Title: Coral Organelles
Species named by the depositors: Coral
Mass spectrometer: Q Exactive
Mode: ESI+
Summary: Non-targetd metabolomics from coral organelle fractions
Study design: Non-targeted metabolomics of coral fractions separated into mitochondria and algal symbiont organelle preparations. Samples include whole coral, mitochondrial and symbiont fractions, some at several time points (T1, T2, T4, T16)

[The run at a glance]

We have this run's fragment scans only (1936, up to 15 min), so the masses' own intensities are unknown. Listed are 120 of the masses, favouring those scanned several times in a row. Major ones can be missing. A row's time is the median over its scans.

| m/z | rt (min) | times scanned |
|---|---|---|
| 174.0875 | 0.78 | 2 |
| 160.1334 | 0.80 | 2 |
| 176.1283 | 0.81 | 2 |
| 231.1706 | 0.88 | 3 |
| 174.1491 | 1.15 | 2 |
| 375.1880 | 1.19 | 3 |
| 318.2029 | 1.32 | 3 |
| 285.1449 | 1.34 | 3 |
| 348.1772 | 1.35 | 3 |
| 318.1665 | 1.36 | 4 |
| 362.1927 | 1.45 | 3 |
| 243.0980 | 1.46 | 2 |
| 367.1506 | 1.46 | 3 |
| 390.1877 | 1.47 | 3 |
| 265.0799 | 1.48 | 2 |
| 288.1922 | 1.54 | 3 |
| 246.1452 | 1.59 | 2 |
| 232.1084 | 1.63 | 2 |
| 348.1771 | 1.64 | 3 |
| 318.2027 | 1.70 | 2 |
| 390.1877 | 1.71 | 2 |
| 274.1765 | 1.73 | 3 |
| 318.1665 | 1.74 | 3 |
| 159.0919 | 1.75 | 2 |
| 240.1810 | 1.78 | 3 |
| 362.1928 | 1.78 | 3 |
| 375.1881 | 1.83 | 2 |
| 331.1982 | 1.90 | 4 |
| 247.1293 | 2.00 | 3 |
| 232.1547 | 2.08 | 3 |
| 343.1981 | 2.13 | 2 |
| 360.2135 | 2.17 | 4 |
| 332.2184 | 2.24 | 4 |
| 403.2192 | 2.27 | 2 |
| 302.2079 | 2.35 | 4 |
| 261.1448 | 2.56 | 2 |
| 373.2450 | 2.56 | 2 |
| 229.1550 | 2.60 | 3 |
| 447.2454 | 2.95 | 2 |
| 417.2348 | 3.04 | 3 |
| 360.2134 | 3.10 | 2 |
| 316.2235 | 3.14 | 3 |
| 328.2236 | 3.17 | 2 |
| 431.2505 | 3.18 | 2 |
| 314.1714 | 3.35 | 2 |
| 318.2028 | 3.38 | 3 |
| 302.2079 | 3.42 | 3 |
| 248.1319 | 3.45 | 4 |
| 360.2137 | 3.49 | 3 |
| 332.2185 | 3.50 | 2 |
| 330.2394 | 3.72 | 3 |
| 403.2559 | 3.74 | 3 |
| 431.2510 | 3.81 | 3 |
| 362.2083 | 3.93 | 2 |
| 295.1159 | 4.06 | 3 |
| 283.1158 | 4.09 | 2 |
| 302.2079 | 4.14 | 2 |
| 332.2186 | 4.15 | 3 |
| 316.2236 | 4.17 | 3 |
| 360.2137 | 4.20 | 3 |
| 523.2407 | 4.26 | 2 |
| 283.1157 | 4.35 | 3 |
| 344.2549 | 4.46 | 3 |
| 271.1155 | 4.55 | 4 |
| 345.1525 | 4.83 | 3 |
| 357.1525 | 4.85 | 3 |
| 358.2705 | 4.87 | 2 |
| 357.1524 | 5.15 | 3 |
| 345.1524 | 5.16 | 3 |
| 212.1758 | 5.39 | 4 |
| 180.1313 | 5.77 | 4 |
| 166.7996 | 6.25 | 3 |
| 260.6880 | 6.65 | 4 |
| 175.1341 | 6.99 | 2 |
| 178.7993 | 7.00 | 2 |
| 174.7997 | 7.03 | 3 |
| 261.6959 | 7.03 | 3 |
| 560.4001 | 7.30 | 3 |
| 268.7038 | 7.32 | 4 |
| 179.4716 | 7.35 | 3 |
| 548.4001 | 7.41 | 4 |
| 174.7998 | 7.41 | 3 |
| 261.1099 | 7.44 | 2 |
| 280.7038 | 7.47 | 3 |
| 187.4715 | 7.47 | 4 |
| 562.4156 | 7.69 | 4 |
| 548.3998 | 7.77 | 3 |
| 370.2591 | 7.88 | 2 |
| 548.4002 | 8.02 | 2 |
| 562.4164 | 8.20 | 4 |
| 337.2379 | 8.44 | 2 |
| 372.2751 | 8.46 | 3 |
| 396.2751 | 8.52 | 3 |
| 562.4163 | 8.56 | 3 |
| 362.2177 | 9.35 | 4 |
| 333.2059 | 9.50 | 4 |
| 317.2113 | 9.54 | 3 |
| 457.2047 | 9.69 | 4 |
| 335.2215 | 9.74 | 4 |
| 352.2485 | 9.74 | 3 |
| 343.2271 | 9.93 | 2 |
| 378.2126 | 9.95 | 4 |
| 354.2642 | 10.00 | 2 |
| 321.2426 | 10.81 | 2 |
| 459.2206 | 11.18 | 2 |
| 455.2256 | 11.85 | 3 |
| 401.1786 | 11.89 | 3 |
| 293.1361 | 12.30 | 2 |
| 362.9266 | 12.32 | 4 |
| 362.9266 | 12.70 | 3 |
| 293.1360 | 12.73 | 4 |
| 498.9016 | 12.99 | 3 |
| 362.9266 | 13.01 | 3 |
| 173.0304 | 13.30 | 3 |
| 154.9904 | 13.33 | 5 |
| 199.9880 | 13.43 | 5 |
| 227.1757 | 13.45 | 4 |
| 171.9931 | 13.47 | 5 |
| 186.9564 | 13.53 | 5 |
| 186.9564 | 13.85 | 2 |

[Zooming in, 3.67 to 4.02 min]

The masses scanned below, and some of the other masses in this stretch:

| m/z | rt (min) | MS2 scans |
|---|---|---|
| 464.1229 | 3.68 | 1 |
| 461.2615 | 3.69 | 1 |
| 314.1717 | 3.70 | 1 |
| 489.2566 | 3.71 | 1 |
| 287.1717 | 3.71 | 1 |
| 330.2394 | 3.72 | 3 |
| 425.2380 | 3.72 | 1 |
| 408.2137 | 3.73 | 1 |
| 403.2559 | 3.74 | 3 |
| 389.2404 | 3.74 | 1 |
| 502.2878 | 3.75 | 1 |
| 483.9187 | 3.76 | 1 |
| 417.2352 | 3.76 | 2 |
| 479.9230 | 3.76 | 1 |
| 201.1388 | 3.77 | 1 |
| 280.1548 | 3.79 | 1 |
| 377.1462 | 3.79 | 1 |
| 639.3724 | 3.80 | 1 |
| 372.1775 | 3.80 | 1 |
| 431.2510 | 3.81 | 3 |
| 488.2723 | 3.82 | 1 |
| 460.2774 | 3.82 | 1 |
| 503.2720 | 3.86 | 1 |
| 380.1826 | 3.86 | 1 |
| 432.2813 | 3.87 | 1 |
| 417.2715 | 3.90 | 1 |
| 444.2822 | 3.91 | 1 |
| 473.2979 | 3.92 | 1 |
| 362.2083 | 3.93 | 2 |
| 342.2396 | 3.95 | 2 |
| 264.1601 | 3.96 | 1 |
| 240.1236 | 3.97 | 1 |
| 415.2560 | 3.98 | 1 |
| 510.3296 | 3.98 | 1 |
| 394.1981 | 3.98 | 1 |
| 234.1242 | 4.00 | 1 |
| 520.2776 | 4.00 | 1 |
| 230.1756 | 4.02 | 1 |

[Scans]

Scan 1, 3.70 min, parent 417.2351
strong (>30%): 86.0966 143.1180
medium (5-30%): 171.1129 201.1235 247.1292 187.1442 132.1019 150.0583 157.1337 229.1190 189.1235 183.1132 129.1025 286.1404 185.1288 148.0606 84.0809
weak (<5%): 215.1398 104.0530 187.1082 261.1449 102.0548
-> C18H33N4O7+; most likely C18H32N4O7 as [M+H]+. No structure assigned. Confidence 0.95.

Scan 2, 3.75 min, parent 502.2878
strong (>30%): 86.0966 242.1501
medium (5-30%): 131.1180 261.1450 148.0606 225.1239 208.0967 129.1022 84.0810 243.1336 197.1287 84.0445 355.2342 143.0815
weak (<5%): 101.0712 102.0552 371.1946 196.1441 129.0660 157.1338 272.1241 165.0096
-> C22H40N5O8+; most likely C22H39N5O8 as [M+H]+. No structure assigned. Confidence 0.99.

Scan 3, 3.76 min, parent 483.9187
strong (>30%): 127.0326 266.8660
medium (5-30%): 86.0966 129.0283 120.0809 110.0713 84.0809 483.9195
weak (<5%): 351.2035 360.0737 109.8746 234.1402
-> Fragments with one fitting formula: 120.0809 C8H10N+, 110.0713 C5H8N3+, 86.0966 C5H12N+, 84.0809 C5H10N+. Often a marker: 86.0966 (leucine or isoleucine immonium); isomers are possible.

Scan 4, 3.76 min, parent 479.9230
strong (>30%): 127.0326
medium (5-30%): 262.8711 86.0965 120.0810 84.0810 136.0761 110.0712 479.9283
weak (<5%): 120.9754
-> Fragments with one fitting formula: 136.0761 C8H10NO+, 120.0810 C8H10N+, 110.0712 C5H8N3+, 86.0965 C5H12N+, 84.0810 C5H10N+. Often a marker: 86.0965 (leucine or isoleucine immonium); isomers are possible.

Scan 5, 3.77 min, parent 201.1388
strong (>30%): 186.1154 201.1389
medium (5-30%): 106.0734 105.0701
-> Composition C13H17N2+; not identified further. Confidence 1.00.

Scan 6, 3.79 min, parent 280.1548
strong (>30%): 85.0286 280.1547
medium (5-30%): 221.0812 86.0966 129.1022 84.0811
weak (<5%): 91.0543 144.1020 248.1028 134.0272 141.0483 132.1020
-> Composition C15H22NO4+; not identified further. Confidence 1.00.

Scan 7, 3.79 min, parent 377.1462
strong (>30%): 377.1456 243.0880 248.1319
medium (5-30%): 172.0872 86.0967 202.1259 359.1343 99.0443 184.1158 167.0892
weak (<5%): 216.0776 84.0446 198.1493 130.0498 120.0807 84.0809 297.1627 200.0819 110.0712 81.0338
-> [M+H]+ of C17H20N4O6; best candidate, uncertain: Riboflavin, Cc1cc2nc3c(=O)[nH]c(=O)nc-3n(CC(O)C(O)C(O)CO)c2cc1C. Confidence 0.61.
Candidates for C17H20N4O6 [M+H]+, with the chance of each:
  Riboflavin, Cc1cc2nc3c(=O)[nH]c(=O)nc-3n(CC(O)C(O)C(O)CO)c2cc1C 61%
  Cc1ccc2c(nc3c(=O)[nH]c(=O)nc-3n2CC(O)C(O)C(O)CO)c1C 7%
  C=c1nc2c(c(=O)[nH]1)=Nc1cc(C)c(O)cc1N2CC(O)C(O)C(O)CO 4%
  not listed 28%

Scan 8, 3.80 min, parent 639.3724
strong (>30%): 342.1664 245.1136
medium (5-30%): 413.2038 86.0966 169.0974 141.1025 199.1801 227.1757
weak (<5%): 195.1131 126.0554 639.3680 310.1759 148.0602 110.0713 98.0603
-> C30H51N6O9+; most likely C30H50N6O9 as [M+H]+. No structure assigned. Confidence 0.94.

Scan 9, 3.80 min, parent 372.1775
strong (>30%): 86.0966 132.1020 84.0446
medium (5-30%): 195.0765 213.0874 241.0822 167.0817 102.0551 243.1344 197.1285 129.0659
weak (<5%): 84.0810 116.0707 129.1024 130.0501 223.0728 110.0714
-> Composition C16H26N3O7+; not identified further. Confidence 1.00.
Candidates for C16H27N3O8 [M+H-H2O]+, with the chance of each:
  Glu-Glu-Leu, CC(C)CC(NC(=O)C(CCC(=O)O)NC(=O)C(N)CCC(=O)O)C(=O)O 10%
  Glu-Glu-Ile, CCC(C)C(NC(=O)C(CCC(=O)O)NC(=O)C(N)CCC(=O)O)C(=O)O 4%
  not listed 86%

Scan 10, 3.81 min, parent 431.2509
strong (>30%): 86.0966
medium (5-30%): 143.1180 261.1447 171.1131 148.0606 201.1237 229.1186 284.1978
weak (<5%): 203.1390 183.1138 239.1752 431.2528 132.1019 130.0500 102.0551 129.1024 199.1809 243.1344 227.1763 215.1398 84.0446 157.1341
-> C19H35N4O7+; most likely C19H34N4O7 as [M+H]+. No structure assigned. Confidence 0.91.

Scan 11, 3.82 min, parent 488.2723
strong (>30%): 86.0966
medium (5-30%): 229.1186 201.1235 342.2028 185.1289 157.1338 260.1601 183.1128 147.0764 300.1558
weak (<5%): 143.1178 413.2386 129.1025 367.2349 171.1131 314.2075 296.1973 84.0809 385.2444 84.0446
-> C21H38N5O8+; most likely C21H37N5O8 as [M+H]+. No structure assigned. Confidence 0.97.

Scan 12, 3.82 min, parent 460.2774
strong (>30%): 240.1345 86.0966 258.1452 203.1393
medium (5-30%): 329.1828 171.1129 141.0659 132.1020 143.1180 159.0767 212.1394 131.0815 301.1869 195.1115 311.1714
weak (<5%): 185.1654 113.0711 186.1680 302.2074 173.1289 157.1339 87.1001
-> C20H38N5O7+; most likely C20H37N5O7 as [M+H]+. No structure assigned. Confidence 1.00.

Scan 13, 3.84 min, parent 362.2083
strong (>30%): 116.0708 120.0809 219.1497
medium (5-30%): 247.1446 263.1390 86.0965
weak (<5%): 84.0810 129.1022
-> Tentatively Phe-Val-Pro, CC(C)C(NC(=O)C(N)Cc1ccccc1)C(=O)N1CCCC1C(=O)O or a related isomer (C19H27N3O4, [M+H]+). Confidence 0.51.
Candidates for C19H27N3O4 [M+H]+, with the chance of each:
  Phe-Val-Pro, CC(C)C(NC(=O)C(N)Cc1ccccc1)C(=O)N1CCCC1C(=O)O 9%
  Val-Phe-Pro, CC(C)C(N)C(=O)NC(Cc1ccccc1)C(=O)N1CCCC1C(=O)O 7%
  not listed 84%

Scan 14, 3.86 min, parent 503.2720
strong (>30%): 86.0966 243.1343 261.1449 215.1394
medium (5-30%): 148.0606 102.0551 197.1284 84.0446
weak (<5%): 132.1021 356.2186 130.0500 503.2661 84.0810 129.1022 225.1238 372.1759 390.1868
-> Tentatively CC(C)CC(N)C(=O)NC(CCC(=O)O)C(=O)NC(CCC(=O)O)C(=O)NC(CC(C)C)C(=O)O or a related isomer (C22H38N4O9, [M+H]+). Confidence 0.52.
Candidates for C22H38N4O9 [M+H]+, with the chance of each:
  CC(C)CC(N)C(=O)NC(CCC(=O)O)C(=O)NC(CCC(=O)O)C(=O)NC(CC(C)C)C(=O)O 34%
  not listed 66%

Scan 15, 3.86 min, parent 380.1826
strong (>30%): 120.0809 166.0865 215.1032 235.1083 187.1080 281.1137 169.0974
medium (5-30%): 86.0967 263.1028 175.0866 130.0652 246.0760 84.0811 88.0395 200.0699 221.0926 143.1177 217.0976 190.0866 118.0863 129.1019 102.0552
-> C18H26N3O6+; most likely C18H25N3O6 as [M+H]+. No structure assigned. Confidence 0.98.
Candidates for C18H25N3O6 [M+H]+, with the chance of each:
  Val-Asp-Phe, CC(C)C(N)C(=O)NC(CC(=O)O)C(=O)NC(Cc1ccccc1)C(=O)O 43%
  not listed 57%

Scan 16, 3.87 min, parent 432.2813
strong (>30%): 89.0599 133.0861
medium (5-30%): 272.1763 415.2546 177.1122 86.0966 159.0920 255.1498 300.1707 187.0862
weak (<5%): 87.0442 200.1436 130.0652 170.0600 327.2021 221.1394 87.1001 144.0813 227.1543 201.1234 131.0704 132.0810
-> Likely Nonaethylene glycol, OCCOCCOCCOCCOCCOCCOCCOCCOCCO (C18H38O10, [M+NH4]+). Confidence 0.84.
Candidates for C18H38O10 [M+NH4]+, with the chance of each:
  Nonaethylene glycol, OCCOCCOCCOCCOCCOCCOCCOCCOCCO 84%
  not listed 16%

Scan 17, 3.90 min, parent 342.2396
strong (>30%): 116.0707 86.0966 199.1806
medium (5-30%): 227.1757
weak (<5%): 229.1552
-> Tentatively Ile-Ile-Pro, CCC(C)C(N)C(=O)NC(C(=O)N1CCCC1C(=O)O)C(C)CC or a related isomer (C17H31N3O4, [M+H]+). Confidence 0.53.
Candidates for C17H31N3O4 [M+H]+, with the chance of each:
  Ile-Ile-Pro, CCC(C)C(N)C(=O)NC(C(=O)N1CCCC1C(=O)O)C(C)CC 25%
  Ile-Leu-Pro, CCC(C)C(N)C(=O)NC(CC(C)C)C(=O)N1CCCC1C(=O)O 8%
  Leu-Ile-Pro, CCC(C)C(NC(=O)C(N)CC(C)C)C(=O)N1CCCC1C(=O)O 5%
  Leu-Leu-Pro, CC(C)CC(N)C(=O)NC(CC(C)C)C(=O)N1CCCC1C(=O)O 5%
  not listed 57%

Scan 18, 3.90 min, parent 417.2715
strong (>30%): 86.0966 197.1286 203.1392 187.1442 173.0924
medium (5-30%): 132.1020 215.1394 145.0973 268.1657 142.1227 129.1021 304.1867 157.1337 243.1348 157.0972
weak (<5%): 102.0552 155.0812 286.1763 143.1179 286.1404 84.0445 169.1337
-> C19H37N4O6+; most likely C19H36N4O6 as [M+H]+. No structure assigned. Confidence 0.96.

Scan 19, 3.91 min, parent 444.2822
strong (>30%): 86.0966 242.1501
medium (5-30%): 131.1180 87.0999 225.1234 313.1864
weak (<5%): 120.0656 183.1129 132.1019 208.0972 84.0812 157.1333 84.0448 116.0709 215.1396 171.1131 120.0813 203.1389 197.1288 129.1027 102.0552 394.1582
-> C20H38N5O6+; most likely C20H37N5O6 as [M+H]+. No structure assigned. Confidence 0.96.

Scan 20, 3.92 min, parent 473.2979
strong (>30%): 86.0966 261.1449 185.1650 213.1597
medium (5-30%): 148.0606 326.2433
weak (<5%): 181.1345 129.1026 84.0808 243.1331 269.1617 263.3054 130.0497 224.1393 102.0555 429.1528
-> C22H41N4O7+; most likely C22H40N4O7 as [M+H]+. No structure assigned. Confidence 0.98.

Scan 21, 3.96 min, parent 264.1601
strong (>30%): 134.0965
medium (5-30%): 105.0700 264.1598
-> Best ion formula, uncertain: C15H22NO3+. Confidence 0.76.

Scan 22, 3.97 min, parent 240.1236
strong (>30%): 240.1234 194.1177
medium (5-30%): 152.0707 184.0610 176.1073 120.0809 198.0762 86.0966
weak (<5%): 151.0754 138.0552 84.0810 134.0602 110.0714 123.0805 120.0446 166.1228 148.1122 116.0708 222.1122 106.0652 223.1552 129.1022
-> C12H18NO4+; most likely C12H17NO4 as [M+H]+. No structure assigned. Confidence 0.92.

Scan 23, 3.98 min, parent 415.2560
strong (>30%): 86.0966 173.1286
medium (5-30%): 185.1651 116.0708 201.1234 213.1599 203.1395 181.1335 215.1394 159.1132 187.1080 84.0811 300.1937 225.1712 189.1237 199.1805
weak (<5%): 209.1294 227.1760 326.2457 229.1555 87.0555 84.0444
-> C19H35N4O6+; most likely C19H34N4O6 as [M+H]+. No structure assigned. Confidence 0.95.

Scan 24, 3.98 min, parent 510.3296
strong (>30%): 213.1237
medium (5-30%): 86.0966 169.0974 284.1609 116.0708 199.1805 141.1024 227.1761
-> C25H44N5O6+; most likely C25H43N5O6 as [M+H]+. No structure assigned. Confidence 0.99. Class: Polypeptides.

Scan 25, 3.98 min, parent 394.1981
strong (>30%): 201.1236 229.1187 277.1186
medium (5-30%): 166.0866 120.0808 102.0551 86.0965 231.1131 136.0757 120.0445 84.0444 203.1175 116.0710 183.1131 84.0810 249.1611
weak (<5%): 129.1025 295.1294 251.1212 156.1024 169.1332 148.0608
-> Glu-Val-Phe, CC(C)C(NC(=O)C(N)CCC(=O)O)C(=O)NC(Cc1ccccc1)C(=O)O or a close isomer (C19H27N3O6, [M+H]+). Confidence 0.93.
Candidates for C19H27N3O6 [M+H]+, with the chance of each:
  Glu-Val-Phe, CC(C)C(NC(=O)C(N)CCC(=O)O)C(=O)NC(Cc1ccccc1)C(=O)O 7%
  Val-Glu-Phe, CC(C)C(N)C(=O)NC(CCC(=O)O)C(=O)NC(Cc1ccccc1)C(=O)O 3%
  not listed 90%

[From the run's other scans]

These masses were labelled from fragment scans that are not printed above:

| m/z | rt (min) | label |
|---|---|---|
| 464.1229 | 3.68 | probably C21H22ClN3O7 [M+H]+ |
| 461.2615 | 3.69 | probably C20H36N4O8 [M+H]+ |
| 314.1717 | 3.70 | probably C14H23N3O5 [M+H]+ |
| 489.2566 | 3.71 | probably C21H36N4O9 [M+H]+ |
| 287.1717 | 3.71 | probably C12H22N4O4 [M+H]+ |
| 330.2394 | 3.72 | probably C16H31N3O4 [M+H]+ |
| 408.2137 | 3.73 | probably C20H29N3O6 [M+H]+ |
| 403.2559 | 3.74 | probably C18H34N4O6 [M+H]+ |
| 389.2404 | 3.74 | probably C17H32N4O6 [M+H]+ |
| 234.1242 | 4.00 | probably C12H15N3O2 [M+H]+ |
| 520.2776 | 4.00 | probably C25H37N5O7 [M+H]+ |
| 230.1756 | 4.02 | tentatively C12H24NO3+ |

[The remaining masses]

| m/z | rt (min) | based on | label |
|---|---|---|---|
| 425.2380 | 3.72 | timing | probably [M+Na]+ of the molecule that gives 403.2559 (C18H34N4O6) |
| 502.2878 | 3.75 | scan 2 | probably C22H39N5O8 [M+H]+ |
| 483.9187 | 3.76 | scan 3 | no label |
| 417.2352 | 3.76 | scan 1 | probably C18H32N4O7 [M+H]+ |
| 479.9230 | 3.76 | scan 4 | no label |
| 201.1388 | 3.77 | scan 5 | C13H17N2+ |
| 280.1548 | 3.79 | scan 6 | C15H22NO4+ |
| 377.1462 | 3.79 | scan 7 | tentatively Riboflavin, C17H20N4O6 [M+H]+ |
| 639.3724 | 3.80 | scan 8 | probably C30H50N6O9 [M+H]+ |
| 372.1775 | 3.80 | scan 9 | C16H26N3O7+ |
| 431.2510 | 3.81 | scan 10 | probably C19H34N4O7 [M+H]+ |
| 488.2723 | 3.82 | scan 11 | probably C21H37N5O8 [M+H]+ |
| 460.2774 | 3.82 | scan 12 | probably C20H37N5O7 [M+H]+ |
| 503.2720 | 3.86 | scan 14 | tentatively CC(C)CC(N)C(=O)NC(CCC(=O)O)C(=O)NC(CCC(=O)O)C(=O)NC(CC(C)C)C(=O)O or an isomer, C22H38N4O9 [M+H]+ |
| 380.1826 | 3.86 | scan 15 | probably C18H25N3O6 [M+H]+ |
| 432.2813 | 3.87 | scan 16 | likely Nonaethylene glycol, C18H38O10 [M+NH4]+, usually a lab contaminant |
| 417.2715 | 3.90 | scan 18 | probably C19H36N4O6 [M+H]+ |
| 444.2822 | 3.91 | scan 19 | probably C20H37N5O6 [M+H]+ |
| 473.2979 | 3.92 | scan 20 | probably C22H40N4O7 [M+H]+ |
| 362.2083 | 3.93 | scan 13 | tentatively Phe-Val-Pro or an isomer, C19H27N3O4 [M+H]+ |
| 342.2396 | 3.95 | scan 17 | tentatively Ile-Ile-Pro or an isomer, C17H31N3O4 [M+H]+ |
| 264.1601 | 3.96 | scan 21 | tentatively C15H22NO3+ |
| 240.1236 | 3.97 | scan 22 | probably C12H17NO4 [M+H]+ |
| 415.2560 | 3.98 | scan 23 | probably C19H34N4O6 [M+H]+ |
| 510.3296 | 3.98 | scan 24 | probably C25H43N5O6 [M+H]+ |
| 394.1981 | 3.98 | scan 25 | Glu-Val-Phe or an isomer, C19H27N3O6 [M+H]+ |

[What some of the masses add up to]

- At 3.74 min, 2 masses probably come from one molecule, C18H34N4O6: 403.2559 [M+H]+ and 425.2380 [M+Na]+.